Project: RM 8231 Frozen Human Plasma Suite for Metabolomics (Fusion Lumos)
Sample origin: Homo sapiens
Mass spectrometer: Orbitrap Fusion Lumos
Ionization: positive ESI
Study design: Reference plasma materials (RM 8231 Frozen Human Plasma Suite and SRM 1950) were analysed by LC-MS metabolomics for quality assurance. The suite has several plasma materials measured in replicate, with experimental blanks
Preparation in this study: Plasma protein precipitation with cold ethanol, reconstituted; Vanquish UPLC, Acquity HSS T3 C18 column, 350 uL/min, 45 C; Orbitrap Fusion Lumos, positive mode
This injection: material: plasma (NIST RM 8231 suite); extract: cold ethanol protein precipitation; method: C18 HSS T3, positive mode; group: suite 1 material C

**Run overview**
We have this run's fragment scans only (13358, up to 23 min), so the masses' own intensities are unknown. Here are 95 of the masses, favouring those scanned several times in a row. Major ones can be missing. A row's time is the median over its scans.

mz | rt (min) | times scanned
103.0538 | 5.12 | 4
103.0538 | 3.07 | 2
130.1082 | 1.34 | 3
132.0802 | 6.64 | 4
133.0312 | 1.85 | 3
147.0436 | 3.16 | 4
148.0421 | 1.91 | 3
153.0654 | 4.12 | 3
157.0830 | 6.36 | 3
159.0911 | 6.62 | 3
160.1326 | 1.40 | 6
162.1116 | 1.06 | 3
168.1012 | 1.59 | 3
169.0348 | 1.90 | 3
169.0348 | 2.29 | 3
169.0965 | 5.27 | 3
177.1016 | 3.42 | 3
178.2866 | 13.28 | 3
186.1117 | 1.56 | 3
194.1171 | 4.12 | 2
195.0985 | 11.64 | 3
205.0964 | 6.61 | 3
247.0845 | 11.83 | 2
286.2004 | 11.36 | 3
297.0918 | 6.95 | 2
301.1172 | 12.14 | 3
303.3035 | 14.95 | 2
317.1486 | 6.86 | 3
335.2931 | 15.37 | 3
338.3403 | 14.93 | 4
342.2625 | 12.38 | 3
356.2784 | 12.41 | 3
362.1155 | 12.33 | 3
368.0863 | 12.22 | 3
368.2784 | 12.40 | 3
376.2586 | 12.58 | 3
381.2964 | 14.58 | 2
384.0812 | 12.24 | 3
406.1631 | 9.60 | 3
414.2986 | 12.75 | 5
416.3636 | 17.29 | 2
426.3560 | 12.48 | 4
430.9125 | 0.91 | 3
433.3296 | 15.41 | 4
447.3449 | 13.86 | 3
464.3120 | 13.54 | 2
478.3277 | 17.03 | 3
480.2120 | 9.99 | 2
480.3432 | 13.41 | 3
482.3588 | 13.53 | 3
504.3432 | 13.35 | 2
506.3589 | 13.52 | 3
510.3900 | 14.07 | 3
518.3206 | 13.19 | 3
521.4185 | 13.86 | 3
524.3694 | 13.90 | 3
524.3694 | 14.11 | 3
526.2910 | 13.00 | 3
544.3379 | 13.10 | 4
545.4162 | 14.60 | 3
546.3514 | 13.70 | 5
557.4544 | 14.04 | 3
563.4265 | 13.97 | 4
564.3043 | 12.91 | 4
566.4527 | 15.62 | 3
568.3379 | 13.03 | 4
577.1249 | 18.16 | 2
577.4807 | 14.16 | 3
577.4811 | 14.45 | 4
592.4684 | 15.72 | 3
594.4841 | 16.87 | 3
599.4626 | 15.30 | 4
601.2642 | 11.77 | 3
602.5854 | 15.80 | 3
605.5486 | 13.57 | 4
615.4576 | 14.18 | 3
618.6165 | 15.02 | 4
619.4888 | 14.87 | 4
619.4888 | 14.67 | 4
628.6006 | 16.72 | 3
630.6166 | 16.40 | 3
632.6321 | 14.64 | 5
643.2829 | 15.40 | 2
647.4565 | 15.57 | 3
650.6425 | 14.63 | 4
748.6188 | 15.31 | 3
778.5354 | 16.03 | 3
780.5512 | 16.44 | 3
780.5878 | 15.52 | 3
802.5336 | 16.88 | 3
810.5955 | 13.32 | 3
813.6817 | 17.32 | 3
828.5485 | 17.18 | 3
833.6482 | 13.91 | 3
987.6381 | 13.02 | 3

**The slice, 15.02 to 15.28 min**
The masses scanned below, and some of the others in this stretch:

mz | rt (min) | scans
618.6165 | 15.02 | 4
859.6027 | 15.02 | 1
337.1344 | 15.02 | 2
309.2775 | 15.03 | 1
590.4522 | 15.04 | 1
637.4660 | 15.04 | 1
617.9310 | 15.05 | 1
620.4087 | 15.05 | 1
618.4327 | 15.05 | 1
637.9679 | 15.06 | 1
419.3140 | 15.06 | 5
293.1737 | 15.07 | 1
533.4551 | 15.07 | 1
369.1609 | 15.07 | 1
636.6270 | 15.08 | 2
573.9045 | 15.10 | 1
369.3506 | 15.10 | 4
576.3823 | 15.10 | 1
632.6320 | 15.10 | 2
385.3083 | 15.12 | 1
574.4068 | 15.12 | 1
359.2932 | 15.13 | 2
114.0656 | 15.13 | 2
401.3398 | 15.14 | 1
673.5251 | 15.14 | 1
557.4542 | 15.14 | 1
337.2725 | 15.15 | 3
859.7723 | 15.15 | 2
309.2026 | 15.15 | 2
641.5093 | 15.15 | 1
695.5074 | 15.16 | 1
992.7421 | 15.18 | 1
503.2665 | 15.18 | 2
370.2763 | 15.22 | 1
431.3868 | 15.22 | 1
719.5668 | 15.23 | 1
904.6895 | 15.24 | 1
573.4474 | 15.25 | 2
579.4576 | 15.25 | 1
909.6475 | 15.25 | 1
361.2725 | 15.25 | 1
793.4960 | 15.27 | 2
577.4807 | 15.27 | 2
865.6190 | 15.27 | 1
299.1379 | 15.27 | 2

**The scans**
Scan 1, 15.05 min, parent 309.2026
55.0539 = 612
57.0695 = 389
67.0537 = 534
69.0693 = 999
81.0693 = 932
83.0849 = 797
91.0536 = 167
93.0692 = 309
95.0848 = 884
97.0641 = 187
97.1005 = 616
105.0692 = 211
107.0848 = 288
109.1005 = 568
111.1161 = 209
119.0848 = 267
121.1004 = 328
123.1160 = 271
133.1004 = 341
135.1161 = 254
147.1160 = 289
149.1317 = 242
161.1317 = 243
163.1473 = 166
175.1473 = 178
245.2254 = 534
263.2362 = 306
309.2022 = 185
Ion C16H30NaO4+, likely [M+Na]+ of C16H30O4; structure open.
Peaks:
  55.0539 = C4H7+
  57.0695 = C4H9+
  67.0537 = C5H7+
  69.0693 = C5H9+
  81.0693 = C6H9+
  83.0849 = C6H11+
  91.0536 = C7H7+
  93.0692 = C7H9+
  95.0848 = C7H11+
  97.0641 = C6H9O+
  97.1005 = C7H13+
  105.0692 = C8H9+
  107.0848 = C8H11+
  109.1005 = C8H13+
  111.1161 = C8H15+
  119.0848 = C9H11+
  121.1004 = C9H13+
  123.1160 = C9H15+
  133.1004 = C10H13+
  135.1161 = C10H15+
  147.1160 = C11H15+
  149.1317 = C11H17+
  161.1317 = C12H17+
  163.1473 = C12H19+
  175.1473 = C13H19+
  309.2022 = C16H30NaO4+ precursor

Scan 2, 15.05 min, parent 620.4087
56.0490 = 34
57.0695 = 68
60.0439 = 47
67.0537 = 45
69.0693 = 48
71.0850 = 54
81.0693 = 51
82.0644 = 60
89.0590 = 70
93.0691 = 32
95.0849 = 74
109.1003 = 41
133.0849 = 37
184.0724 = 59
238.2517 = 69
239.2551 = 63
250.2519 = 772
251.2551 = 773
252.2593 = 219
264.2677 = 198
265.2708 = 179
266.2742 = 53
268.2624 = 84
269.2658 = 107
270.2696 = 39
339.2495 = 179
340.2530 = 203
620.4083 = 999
Fragments with one fitting formula: 109.1003 C8H13+, 95.0849 C7H11+, 89.0590 C4H9O2+, 82.0644 C5H8N+, 81.0693 C6H9+, 71.0850 C5H11+, 69.0693 C5H9+, 67.0537 C5H7+, 60.0439 C2H6NO+, 57.0695 C4H9+. No formula scored well. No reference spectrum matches.

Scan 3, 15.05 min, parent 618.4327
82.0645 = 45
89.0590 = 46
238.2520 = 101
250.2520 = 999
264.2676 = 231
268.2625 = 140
Formula candidates: C36H60NO7+ 0.20. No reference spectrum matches.

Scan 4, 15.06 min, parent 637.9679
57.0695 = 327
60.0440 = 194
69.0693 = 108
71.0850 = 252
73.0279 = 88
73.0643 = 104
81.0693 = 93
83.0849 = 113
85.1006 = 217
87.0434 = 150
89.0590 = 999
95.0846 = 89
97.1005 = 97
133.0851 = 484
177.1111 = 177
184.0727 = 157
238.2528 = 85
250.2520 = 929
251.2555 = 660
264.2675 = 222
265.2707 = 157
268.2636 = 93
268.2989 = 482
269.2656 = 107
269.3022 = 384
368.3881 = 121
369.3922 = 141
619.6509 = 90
Fragments with one fitting formula: 133.0851 C6H13O3+, 97.1005 C7H13+, 95.0846 C7H11+, 89.0590 C4H9O2+, 87.0434 C4H7O2+, 85.1006 C6H13+, 83.0849 C6H11+, 81.0693 C6H9+, 73.0643 C4H9O+, 73.0279 C3H5O2+, 71.0850 C5H11+, 69.0693 C5H9+, 60.0440 C2H6NO+, 57.0695 C4H9+. No formula scored well. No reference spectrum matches.

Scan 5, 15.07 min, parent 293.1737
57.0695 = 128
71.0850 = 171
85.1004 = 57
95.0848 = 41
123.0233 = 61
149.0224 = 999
Ion C17H25O4+, likely [M+H]+ of C17H24O4; structure open. Likely class: Benzene and substituted derivatives.
Ranked candidates for C17H24O4 [M+H]+:
  monoisononyl phthalate, CC(C)CCCCCCOC(=O)c1ccccc1C(=O)O: 0.18
  2-nonoxycarbonylbenzoic acid, CCCCCCCCCOC(=O)c1ccccc1C(=O)O: 0.17
  not listed: 0.65
Peaks:
  57.0695 = C4H9+
  71.0850 = C5H11+
  85.1004 = C6H13+
  95.0848 = C7H11+
  149.0224 = C8H5O3+

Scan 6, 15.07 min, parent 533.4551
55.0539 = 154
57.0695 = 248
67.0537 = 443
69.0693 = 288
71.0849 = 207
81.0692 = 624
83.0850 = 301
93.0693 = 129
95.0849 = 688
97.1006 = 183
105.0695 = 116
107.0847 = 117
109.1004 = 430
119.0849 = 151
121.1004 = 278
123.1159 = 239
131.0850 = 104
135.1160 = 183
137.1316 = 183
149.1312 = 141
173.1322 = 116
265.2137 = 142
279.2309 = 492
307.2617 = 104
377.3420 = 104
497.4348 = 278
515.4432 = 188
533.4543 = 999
Composition C34H61O4+; not identified further.
Peaks:
  55.0539 = C4H7+
  57.0695 = C4H9+
  67.0537 = C5H7+
  69.0693 = C5H9+
  71.0849 = C5H11+
  81.0692 = C6H9+
  83.0850 = C6H11+
  93.0693 = C7H9+
  95.0849 = C7H11+
  97.1006 = C7H13+
  105.0695 = C8H9+
  107.0847 = C8H11+
  109.1004 = C8H13+
  119.0849 = C9H11+
  121.1004 = C9H13+
  123.1159 = C9H15+
  131.0850 = C10H11+
  135.1160 = C10H15+
  137.1316 = C10H17+
  149.1312 = C11H17+
  173.1322 = C13H17+
  265.2137 = C17H29O2+
  279.2309 = C18H31O2+
  307.2617 = C20H35O2+
  515.4432 = C34H59O3+
  533.4543 = C34H61O4+ precursor

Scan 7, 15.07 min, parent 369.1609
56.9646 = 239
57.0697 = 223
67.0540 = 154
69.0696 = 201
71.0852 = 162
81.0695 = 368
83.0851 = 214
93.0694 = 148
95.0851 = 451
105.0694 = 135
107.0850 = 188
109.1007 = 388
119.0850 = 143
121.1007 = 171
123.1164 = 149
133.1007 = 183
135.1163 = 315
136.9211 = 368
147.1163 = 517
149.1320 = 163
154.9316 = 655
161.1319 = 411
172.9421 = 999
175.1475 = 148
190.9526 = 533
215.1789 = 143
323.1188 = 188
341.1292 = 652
Losses from the precursor: C2H4 to 341.1292, C2H6O to 323.1188. Fragments with one fitting formula: 161.1319 C12H17+, 149.1320 C11H17+, 147.1163 C11H15+, 135.1163 C10H15+, 133.1007 C10H13+, 123.1164 C9H15+, 121.1007 C9H13+, 119.0850 C9H11+, 109.1007 C8H13+, 107.0850 C8H11+, 105.0694 C8H9+, 95.0851 C7H11+, 93.0694 C7H9+, 83.0851 C6H11+, 81.0695 C6H9+, 71.0852 C5H11+, 69.0696 C5H9+, 67.0540 C5H7+, 57.0697 C4H9+. No formula scored well. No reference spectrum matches.

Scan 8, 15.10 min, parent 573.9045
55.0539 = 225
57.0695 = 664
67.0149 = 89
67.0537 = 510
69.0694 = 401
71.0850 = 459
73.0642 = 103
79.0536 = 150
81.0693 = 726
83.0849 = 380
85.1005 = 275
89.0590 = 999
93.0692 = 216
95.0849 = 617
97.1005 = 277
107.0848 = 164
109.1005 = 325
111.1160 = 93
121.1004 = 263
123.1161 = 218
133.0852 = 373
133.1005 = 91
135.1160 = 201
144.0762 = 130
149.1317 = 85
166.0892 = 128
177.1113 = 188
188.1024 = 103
Fragments with one fitting formula: 149.1317 C11H17+, 144.0762 C5H10N3O2+, 135.1160 C10H15+, 133.1005 C10H13+, 133.0852 C6H13O3+, 123.1161 C9H15+, 121.1004 C9H13+, 111.1160 C8H15+, 109.1005 C8H13+, 107.0848 C8H11+, 97.1005 C7H13+, 95.0849 C7H11+, 93.0692 C7H9+, 89.0590 C4H9O2+, 85.1005 C6H13+, 83.0849 C6H11+, 81.0693 C6H9+, 79.0536 C6H7+, 73.0642 C4H9O+, 71.0850 C5H11+, 69.0694 C5H9+, 67.0537 C5H7+, 57.0695 C4H9+, 55.0539 C4H7+. No formula scored well. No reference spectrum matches.

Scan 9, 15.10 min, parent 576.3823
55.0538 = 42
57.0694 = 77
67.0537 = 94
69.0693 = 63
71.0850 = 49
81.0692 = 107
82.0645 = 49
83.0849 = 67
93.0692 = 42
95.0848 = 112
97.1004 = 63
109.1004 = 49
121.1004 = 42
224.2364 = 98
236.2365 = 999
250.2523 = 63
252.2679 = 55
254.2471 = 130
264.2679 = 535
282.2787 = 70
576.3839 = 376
Fragments with one fitting formula: 97.1004 C7H13+, 95.0848 C7H11+, 83.0849 C6H11+, 81.0692 C6H9+, 69.0693 C5H9+, 67.0537 C5H7+, 57.0694 C4H9+. No formula scored well. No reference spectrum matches.

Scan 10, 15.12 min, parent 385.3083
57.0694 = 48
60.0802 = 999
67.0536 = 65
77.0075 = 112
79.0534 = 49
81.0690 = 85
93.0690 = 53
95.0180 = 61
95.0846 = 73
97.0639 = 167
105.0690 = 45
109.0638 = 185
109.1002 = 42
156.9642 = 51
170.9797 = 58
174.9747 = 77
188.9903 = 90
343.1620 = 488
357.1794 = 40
Fragments with one fitting formula: 109.0638 C7H9O+, 97.0639 C6H9O+, 95.0846 C7H11+, 93.0690 C7H9+, 81.0690 C6H9+, 67.0536 C5H7+, 60.0802 C3H10N+. No formula scored well. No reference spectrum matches.

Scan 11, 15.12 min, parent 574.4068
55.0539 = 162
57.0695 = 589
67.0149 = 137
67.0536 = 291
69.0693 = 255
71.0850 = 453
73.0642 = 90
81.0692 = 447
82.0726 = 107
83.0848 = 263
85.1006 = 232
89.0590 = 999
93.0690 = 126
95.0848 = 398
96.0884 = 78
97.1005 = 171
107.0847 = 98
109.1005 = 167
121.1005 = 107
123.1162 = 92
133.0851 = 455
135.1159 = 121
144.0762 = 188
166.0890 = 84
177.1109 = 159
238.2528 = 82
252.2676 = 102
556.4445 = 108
Fragments with one fitting formula: 144.0762 C5H10N3O2+, 135.1159 C10H15+, 133.0851 C6H13O3+, 123.1162 C9H15+, 121.1005 C9H13+, 109.1005 C8H13+, 107.0847 C8H11+, 97.1005 C7H13+, 95.0848 C7H11+, 93.0690 C7H9+, 89.0590 C4H9O2+, 85.1006 C6H13+, 83.0848 C6H11+, 81.0692 C6H9+, 73.0642 C4H9O+, 71.0850 C5H11+, 69.0693 C5H9+, 67.0536 C5H7+, 57.0695 C4H9+, 55.0539 C4H7+. No formula scored well. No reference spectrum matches.

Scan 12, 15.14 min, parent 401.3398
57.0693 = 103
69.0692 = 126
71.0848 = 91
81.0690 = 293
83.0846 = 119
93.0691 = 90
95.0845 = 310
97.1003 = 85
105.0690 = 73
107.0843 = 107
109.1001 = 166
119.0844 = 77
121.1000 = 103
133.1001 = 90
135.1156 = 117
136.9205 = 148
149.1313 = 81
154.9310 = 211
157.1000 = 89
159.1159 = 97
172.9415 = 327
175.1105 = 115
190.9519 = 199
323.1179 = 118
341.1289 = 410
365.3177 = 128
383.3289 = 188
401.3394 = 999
Composition C27H45O2+; not identified further. Likely class: Steroids and steroid derivatives.
Ranked candidates:
  alfacalcidol, C=C1C(=CC=C2CCCC3(C)C2CCC3C(C)CCCC(C)C)CC(O)CC1O as [M+H]+: 0.25
  7alpha,25-dihydroxycholesterol, CC(CCCC(C)(C)O)C1CCC2C3C(O)C=C4CC(O)CCC4(C)C3CCC12C as [M+H-H2O]+: 0.06
  7-Oxocholesterol, CC(C)CCCC(C)C1CCC2C3C(=O)C=C4CC(O)CCC4(C)C3CCC12C as [M+H]+: 0.06
  not listed: 0.63
Peaks:
  57.0693 = C4H9+
  69.0692 = C5H9+
  71.0848 = C5H11+
  81.0690 = C6H9+
  83.0846 = C6H11+
  93.0691 = C7H9+
  95.0845 = C7H11+
  97.1003 = C7H13+
  105.0690 = C8H9+
  107.0843 = C8H11+
  109.1001 = C8H13+
  119.0844 = C9H11+
  121.1000 = C9H13+
  133.1001 = C10H13+
  135.1156 = C10H15+
  149.1313 = C11H17+
  157.1000 = C12H13+
  159.1159 = C12H15+
  175.1105 = C12H15O+
  365.3177 = C27H41+
  383.3289 = C27H43O+
  401.3394 = C27H45O2+ precursor

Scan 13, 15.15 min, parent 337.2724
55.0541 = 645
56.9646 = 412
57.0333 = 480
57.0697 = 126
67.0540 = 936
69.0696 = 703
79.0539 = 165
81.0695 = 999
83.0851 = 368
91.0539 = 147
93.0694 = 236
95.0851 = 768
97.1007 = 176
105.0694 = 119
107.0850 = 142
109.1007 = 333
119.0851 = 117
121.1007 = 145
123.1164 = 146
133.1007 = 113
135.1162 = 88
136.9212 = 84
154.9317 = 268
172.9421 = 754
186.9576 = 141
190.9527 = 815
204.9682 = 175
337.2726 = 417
Tentatively the lipid MG 18:2 (C21H38O4, [M+H-H2O]+).
Peaks:
  55.0541 = C4H7+
  57.0333 = C3H5O+
  57.0697 = C4H9+
  67.0540 = C5H7+
  69.0696 = C5H9+
  79.0539 = C6H7+
  81.0695 = C6H9+
  83.0851 = C6H11+
  91.0539 = C7H7+
  93.0694 = C7H9+
  95.0851 = C7H11+
  97.1007 = C7H13+
  105.0694 = C8H9+
  107.0850 = C8H11+
  109.1007 = C8H13+
  119.0851 = C9H11+
  121.1007 = C9H13+
  123.1164 = C9H15+
  133.1007 = C10H13+
  135.1162 = C10H15+
  337.2726 = C21H37O3+ precursor

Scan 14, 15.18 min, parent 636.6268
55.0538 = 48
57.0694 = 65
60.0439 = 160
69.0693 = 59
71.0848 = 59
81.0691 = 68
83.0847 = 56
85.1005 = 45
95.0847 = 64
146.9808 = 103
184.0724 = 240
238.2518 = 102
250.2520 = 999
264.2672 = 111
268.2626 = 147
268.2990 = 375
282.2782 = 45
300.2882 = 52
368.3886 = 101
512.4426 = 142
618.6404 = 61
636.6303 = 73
Ion C41H82NO3+, likely [M+H]+ of C41H81NO3; structure open.
Peaks:
  55.0538 = C4H7+
  57.0694 = C4H9+
  60.0439 = C2H6NO+
  69.0693 = C5H9+
  71.0848 = C5H11+
  81.0691 = C6H9+
  83.0847 = C6H11+
  85.1005 = C6H13+
  95.0847 = C7H11+
  238.2518 = C16H32N+
  250.2520 = C17H32N+
  264.2672 = C18H34N+
  268.2626 = C17H34NO+
  268.2990 = C18H38N+
  282.2782 = C18H36NO+
  300.2882 = C18H38NO2+
  636.6303 = C41H82NO3+ precursor

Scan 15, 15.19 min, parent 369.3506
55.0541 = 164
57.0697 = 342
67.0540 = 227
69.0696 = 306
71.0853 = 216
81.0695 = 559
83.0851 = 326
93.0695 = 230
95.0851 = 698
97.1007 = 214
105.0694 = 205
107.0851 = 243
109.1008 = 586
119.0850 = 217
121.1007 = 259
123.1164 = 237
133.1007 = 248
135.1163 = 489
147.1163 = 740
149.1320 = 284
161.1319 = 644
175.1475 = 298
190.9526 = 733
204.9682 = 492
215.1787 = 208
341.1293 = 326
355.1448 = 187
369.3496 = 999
[M+H-2H2O]+ of C27H48O2; a weak lead is 5-beta-cholestan-3-beta,6-beta-diol, CC(C)CCCC(C)C1CCC2C3CC(O)C4CC(O)CCC4(C)C3CCC12C or something close to it. Likely class: Steroids and steroid derivatives.
Peaks:
  55.0541 = C4H7+
  57.0697 = C4H9+
  67.0540 = C5H7+
  69.0696 = C5H9+
  71.0853 = C5H11+
  81.0695 = C6H9+
  83.0851 = C6H11+
  93.0695 = C7H9+
  95.0851 = C7H11+
  97.1007 = C7H13+
  105.0694 = C8H9+
  107.0851 = C8H11+
  109.1008 = C8H13+
  119.0850 = C9H11+
  121.1007 = C9H13+
  123.1164 = C9H15+
  133.1007 = C10H13+
  135.1163 = C10H15+
  147.1163 = C11H15+
  149.1320 = C11H17+
  161.1319 = C12H17+
  175.1475 = C13H19+
  215.1787 = C16H23+
  369.3496 = C27H45+ precursor

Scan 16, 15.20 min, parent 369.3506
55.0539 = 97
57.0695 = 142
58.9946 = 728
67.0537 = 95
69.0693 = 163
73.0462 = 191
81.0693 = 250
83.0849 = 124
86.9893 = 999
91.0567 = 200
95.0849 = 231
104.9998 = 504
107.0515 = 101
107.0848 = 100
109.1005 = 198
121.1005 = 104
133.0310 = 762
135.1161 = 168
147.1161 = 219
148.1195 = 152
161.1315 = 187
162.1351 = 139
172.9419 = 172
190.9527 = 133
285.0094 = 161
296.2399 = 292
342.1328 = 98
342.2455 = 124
Composition C27H45+; not identified further. A better scan would help confirm this. Much of the strong signal is not assigned to this ion.

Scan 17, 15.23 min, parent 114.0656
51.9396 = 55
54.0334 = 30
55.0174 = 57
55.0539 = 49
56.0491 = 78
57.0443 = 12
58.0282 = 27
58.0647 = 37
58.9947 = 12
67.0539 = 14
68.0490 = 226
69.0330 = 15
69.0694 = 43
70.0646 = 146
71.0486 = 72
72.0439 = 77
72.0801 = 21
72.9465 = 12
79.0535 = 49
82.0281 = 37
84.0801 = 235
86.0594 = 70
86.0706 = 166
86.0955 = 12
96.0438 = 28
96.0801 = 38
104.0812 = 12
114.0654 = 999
Ion C4H8N3O+, likely [M+H]+ of C4H7N3O; structure open.

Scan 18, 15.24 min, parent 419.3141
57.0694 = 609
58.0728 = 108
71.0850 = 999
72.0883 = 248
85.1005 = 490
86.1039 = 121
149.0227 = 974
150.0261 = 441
Formula candidates: C26H43O4+ 0.88. The first would be C26H42O4 as [M+H]+. If C26H43O4+: assigned ions: 149.0227 C8H5O3+, 85.1005 C6H13+, 71.0850 C5H11+, 57.0694 C4H9+. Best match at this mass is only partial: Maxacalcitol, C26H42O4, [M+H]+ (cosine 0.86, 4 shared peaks).

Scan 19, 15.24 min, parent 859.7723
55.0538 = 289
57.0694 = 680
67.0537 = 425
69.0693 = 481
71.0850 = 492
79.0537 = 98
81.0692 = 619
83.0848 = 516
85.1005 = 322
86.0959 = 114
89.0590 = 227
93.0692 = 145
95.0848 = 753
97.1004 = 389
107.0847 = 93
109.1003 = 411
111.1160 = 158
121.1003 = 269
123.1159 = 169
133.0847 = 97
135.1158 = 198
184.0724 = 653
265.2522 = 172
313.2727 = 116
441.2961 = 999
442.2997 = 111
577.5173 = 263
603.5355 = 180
Fragments with one fitting formula: 135.1158 C10H15+, 133.0847 C6H13O3+, 123.1159 C9H15+, 121.1003 C9H13+, 111.1160 C8H15+, 109.1003 C8H13+, 107.0847 C8H11+, 97.1004 C7H13+, 95.0848 C7H11+, 93.0692 C7H9+, 89.0590 C4H9O2+, 86.0959 C5H12N+, 85.1005 C6H13+, 83.0848 C6H11+, 81.0692 C6H9+, 79.0537 C6H7+, 71.0850 C5H11+, 69.0693 C5H9+, 67.0537 C5H7+, 57.0694 C4H9+, 55.0538 C4H7+. No formula scored well. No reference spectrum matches.

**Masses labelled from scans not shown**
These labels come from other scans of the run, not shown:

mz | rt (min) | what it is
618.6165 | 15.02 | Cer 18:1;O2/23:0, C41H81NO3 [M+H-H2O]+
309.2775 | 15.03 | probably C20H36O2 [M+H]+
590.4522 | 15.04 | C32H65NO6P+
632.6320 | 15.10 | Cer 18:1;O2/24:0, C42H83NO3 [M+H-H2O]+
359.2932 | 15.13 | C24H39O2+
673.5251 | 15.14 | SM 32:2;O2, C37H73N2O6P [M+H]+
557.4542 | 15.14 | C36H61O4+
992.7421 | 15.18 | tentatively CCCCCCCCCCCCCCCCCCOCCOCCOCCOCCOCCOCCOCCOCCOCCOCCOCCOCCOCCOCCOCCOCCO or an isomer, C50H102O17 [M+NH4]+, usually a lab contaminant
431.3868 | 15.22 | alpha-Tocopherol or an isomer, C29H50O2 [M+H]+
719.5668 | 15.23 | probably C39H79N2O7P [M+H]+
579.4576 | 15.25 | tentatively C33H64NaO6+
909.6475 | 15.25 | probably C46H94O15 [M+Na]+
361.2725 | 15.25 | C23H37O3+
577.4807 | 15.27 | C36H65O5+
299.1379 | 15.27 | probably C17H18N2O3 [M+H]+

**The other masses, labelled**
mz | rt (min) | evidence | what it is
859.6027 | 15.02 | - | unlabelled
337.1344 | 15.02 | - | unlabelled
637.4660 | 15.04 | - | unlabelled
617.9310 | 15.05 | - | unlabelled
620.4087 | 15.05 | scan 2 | unlabelled
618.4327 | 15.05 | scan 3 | unlabelled
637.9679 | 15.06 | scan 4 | unlabelled
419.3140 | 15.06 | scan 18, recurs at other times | unlabelled (perhaps background, or a peak's tail)
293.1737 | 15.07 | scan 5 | probably C17H24O4 [M+H]+
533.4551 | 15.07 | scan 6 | C34H61O4+
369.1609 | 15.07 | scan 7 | unlabelled
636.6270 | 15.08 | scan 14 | probably C41H81NO3 [M+H]+
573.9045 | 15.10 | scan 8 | unlabelled
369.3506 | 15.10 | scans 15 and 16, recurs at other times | tentatively 5-beta-cholestan-3-beta,6-beta-diol or an isomer, C27H48O2 [M+H-2H2O]+ (perhaps background, or a peak's tail)
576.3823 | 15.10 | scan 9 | unlabelled
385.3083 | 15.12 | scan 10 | unlabelled
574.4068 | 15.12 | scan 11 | unlabelled
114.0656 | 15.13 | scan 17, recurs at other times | probably C4H7N3O [M+H]+ (perhaps background, or a peak's tail)
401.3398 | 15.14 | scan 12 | C27H45O2+
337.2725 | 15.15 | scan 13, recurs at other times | tentatively MG 18:2, C21H38O4 [M+H-H2O]+ (perhaps background, or a peak's tail)
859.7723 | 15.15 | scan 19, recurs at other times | unlabelled (perhaps background, or a peak's tail)
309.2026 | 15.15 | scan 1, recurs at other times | probably C16H30O4 [M+Na]+ (perhaps background, or a peak's tail)
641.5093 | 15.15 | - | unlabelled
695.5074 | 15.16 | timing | probably [M+Na]+ of the molecule that gives 673.5251 (SM 32:2;O2)
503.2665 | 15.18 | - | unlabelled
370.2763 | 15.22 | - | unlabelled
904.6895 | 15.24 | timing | probably [M+NH4]+ of the molecule that gives 909.6475 (C46H94O15)
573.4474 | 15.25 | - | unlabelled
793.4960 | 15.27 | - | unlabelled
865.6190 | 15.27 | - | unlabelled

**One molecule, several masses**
- At 15.14 min, 2 masses probably come from one molecule, SM 32:2;O2 (C37H73N2O6P): 673.5251 [M+H]+ and 695.5074 [M+Na]+.
- At 15.25 min, 2 masses probably come from one molecule, C46H94O15: 909.6475 [M+Na]+ and 904.6895 [M+NH4]+.